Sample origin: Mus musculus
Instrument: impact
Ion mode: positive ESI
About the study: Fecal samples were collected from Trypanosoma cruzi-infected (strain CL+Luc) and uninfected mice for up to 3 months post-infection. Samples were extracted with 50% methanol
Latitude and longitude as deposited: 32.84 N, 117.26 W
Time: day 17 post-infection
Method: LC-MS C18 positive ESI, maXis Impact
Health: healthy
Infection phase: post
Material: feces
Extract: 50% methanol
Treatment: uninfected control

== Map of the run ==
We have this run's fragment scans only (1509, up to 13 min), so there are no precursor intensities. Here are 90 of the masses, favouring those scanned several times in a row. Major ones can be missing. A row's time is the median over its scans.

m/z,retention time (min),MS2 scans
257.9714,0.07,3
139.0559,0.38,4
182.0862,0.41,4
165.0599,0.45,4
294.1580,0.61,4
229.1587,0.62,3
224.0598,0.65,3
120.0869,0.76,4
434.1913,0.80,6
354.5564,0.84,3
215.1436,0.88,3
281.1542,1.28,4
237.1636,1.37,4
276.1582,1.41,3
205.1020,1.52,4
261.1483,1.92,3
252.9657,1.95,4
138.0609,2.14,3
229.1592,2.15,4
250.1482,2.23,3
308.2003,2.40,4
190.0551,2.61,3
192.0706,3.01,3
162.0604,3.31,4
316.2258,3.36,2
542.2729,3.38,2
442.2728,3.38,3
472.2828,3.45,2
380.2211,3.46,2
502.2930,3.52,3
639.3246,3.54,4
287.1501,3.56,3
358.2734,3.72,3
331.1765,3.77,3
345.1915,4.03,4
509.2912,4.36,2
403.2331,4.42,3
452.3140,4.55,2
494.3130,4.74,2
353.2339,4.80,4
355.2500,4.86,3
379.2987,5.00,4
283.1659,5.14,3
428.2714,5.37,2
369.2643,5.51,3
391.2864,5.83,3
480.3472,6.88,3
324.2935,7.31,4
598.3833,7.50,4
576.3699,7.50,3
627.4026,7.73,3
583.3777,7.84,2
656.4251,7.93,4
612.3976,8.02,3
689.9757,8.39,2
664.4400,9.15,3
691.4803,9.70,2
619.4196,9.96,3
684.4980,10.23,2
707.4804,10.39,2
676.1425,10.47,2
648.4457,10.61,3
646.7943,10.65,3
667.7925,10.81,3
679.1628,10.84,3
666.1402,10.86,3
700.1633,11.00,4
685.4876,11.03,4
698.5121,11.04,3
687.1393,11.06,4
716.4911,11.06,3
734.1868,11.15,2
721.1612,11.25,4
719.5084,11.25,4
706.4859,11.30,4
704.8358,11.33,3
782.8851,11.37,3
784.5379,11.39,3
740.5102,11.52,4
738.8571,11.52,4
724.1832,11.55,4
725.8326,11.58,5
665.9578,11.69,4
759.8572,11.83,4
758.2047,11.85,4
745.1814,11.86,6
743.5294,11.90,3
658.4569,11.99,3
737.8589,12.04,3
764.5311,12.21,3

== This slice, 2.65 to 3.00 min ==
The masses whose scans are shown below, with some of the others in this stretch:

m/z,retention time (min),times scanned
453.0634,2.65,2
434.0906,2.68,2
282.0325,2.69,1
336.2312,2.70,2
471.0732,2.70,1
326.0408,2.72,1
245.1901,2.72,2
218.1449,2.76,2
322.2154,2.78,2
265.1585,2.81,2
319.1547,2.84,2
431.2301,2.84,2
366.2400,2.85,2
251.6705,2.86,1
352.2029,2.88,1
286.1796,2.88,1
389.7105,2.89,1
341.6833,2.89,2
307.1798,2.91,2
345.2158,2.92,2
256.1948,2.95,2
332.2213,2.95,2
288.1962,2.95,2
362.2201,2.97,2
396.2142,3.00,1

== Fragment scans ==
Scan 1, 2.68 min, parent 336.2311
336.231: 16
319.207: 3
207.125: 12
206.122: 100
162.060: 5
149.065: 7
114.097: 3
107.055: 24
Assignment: Tentative composition C18H30N3O3+. This scan alone may not settle the call. Some main peaks are unassigned, so the spectrum may be mixed.

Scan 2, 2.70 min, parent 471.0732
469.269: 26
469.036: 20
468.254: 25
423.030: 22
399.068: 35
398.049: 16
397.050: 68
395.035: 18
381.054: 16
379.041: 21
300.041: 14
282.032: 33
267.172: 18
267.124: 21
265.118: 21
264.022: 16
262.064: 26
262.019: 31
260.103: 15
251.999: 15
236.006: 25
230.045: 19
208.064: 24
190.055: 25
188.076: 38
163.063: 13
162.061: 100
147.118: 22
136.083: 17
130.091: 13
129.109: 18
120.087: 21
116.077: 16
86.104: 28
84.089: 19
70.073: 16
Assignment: Reads as metal adduct ion. (p = 0.60)

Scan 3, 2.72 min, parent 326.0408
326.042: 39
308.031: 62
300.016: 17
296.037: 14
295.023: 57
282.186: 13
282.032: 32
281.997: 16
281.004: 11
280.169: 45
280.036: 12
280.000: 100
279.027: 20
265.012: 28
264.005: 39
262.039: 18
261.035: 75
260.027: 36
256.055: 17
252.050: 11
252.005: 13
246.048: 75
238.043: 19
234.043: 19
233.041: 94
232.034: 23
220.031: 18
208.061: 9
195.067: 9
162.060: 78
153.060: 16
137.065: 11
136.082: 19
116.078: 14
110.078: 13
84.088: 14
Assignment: Mass differences fit H2O to 308.031, CH2O2 to 280.036, C2H6O to 280.000. Fragment formulas: 308.031 C11H10N5O2S2+, 280.036 C10H10N5OS2+. Composition C11H12N5O3S2+; not identified further.

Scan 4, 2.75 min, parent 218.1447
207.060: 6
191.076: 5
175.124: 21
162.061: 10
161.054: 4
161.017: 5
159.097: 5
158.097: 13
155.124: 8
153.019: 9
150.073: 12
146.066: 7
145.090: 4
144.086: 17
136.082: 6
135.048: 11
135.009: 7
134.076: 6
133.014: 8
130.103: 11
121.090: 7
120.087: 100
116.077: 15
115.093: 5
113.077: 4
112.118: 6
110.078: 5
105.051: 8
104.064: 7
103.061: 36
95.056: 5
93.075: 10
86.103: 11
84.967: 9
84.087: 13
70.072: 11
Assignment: Mass differences fit C5H8O4 to 86.103.

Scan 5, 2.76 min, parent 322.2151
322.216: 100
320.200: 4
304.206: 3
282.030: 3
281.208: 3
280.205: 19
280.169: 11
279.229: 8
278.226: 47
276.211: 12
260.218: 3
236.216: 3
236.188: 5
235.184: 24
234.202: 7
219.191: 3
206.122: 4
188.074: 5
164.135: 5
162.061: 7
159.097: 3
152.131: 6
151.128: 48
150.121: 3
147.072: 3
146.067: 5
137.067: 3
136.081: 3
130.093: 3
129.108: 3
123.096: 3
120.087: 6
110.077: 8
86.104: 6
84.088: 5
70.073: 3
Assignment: Mass differences fit C2H2O to 280.205, C3H6 to 280.169, CO2 to 278.226, CH2O2 to 276.211.

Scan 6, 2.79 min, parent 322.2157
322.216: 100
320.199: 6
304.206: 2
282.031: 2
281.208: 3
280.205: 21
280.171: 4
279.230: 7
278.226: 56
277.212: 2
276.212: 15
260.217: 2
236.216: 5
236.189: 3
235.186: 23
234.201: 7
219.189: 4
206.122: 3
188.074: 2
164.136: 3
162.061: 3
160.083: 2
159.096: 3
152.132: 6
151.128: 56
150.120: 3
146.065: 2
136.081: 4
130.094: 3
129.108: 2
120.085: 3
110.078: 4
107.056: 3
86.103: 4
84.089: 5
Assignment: Mass differences fit C2H2O to 280.205, CO2 to 278.226, CH2O2 to 276.212.

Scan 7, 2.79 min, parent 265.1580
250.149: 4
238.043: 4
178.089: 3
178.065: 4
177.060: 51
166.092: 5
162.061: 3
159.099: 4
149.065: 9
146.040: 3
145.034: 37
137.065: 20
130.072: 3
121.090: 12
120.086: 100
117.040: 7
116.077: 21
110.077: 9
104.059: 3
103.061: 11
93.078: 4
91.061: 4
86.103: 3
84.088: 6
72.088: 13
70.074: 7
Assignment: C14H21N2O3+; most likely C14H20N2O3 as [M+H]+. No structure assigned. Some main peaks are unassigned, so the spectrum may be mixed.

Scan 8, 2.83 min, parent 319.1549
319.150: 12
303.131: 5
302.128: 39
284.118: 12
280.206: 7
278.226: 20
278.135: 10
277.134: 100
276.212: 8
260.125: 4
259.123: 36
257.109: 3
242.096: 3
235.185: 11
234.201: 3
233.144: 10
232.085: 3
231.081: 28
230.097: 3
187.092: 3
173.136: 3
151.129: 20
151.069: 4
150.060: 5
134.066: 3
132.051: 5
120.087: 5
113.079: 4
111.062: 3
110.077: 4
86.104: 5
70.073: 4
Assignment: Mass differences fit NH3 to 302.128, H2O + NH3 to 284.118. Tentative composition C14H19N6O3+. This scan alone may not settle the call. Some main peaks are unassigned, so the spectrum may be mixed.

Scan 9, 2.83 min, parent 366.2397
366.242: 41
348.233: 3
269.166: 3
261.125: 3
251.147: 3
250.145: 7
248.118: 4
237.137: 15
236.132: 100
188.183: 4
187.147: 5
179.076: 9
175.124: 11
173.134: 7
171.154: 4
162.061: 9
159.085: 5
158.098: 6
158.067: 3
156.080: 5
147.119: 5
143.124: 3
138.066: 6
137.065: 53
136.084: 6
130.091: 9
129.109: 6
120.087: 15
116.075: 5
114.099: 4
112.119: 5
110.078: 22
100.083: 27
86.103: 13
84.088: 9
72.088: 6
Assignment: C19H32N3O4+; most likely C19H31N3O4 as [M+H]+. No structure assigned.

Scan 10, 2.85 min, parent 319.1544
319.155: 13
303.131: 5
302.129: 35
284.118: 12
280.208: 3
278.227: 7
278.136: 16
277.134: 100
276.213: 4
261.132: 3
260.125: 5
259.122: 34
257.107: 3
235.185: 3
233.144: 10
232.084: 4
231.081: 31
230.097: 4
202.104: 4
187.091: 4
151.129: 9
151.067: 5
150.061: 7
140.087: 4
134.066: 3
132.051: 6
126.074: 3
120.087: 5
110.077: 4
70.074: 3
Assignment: Mass differences fit NH3 to 302.129, H2O + NH3 to 284.118. Tentative composition C14H19N6O3+. This scan alone may not settle the call. (p = 0.73)

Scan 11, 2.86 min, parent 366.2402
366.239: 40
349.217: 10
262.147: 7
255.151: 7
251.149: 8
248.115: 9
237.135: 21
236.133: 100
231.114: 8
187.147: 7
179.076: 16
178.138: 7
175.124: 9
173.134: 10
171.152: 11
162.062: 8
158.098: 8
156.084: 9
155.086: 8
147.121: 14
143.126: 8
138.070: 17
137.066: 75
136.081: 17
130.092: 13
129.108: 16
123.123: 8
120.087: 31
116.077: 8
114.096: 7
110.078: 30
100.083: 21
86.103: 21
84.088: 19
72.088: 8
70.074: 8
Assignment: C19H32N3O4+; most likely C19H31N3O4 as [M+H]+. No structure assigned. Some main peaks are unassigned, so the spectrum may be mixed.

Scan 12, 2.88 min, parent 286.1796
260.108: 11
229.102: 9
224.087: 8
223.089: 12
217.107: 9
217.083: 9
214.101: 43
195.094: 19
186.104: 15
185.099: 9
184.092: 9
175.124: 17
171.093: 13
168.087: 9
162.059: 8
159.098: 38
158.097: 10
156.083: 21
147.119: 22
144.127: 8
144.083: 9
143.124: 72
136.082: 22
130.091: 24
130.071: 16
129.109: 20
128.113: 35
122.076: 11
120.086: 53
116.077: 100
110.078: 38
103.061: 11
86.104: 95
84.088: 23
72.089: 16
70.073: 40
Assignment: Fragments: 186.104 C11H12N3+, 175.124 C11H15N2+, 171.093 C11H11N2+, 158.097 C11H12N+. C13H24N3O4+; most likely C13H23N3O4 as [M+H]+. No structure assigned. Some main peaks are unassigned, so the spectrum may be mixed.

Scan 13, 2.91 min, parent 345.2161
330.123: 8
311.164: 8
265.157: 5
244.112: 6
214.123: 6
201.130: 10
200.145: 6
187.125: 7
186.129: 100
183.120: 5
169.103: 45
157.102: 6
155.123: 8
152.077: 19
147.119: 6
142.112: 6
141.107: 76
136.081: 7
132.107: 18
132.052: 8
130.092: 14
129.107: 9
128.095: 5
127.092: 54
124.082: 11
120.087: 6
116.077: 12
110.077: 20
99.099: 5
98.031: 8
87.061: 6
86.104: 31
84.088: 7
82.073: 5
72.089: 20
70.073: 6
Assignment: Tentative composition C15H29N4O5+. This scan alone may not settle the call. Some main peaks are unassigned, so the spectrum may be mixed.

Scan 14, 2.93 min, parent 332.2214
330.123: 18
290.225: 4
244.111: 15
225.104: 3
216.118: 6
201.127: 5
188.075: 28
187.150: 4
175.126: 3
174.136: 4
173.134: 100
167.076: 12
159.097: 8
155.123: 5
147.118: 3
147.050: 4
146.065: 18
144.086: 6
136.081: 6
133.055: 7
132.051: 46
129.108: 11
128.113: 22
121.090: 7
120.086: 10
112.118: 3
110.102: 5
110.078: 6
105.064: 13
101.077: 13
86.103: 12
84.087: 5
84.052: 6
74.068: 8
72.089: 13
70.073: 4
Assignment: Fragment formulas: 187.150 C14H19+, 173.134 C13H17+. C15H30N3O5+; most likely C15H29N3O5 as [M+H]+. No structure assigned. Some main peaks are unassigned, so the spectrum may be mixed.

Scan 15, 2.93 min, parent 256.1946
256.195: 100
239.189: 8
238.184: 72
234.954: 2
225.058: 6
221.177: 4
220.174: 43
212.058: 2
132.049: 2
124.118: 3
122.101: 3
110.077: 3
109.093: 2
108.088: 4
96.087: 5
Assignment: Mass differences fit H2O to 238.184, 2 H2O to 220.174. Tentative composition C14H26NO3+. This scan alone may not settle the call.

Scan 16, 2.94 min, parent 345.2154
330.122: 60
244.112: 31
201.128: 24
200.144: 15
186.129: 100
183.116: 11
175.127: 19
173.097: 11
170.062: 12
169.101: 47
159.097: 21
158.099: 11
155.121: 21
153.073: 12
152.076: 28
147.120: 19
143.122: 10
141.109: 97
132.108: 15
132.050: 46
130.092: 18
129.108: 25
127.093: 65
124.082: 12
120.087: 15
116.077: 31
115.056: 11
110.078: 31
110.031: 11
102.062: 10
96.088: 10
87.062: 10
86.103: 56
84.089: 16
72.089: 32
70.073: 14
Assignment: Tentative composition C15H29N4O5+. This scan alone may not settle the call. Some main peaks are unassigned, so the spectrum may be mixed.

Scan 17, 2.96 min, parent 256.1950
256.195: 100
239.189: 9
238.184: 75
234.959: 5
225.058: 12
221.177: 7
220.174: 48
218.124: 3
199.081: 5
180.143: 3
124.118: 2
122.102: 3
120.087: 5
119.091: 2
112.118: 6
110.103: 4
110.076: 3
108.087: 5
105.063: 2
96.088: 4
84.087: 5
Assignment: Mass differences fit H2O to 238.184, 2 H2O to 220.174.

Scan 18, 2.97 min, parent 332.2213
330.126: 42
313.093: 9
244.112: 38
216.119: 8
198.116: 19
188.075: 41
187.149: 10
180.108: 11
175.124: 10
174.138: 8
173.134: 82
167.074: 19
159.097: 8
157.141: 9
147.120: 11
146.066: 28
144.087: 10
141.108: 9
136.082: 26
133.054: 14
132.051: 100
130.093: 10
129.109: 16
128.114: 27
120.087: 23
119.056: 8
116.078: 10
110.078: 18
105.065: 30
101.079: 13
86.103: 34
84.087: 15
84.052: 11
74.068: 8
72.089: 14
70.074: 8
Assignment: Assigned product ions: 175.124 C11H15N2+, 173.134 C13H17+. C15H30N3O5+; most likely C15H29N3O5 as [M+H]+. No structure assigned. Some main peaks are unassigned, so the spectrum may be mixed.

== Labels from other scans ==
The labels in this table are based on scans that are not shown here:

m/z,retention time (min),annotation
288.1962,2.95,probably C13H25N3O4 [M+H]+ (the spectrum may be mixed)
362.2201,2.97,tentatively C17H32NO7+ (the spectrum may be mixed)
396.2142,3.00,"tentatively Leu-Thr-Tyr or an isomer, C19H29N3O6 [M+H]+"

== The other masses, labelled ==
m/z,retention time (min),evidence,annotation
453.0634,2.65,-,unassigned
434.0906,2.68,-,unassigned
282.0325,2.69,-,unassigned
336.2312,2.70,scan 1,tentatively C18H30N3O3+ (the spectrum may be mixed)
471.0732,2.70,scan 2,probably a metal adduct ion
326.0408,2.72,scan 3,probably C11H12N5O3S2+
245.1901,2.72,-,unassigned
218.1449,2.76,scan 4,unassigned
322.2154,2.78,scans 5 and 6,unassigned
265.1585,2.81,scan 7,probably C14H20N2O3 [M+H]+ (the spectrum may be mixed)
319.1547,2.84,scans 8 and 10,tentatively C14H19N6O3+ (the spectrum may be mixed)
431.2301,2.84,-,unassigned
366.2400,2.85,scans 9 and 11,probably C19H31N3O4 [M+H]+
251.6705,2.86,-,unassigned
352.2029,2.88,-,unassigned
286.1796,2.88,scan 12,probably C13H23N3O4 [M+H]+ (the spectrum may be mixed)
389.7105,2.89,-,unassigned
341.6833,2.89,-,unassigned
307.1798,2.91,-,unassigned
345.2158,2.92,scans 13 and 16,tentatively C15H29N4O5+ (the spectrum may be mixed)
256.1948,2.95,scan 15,tentatively C14H26NO3+
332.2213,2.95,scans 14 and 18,probably C15H29N3O5 [M+H]+ (the spectrum may be mixed)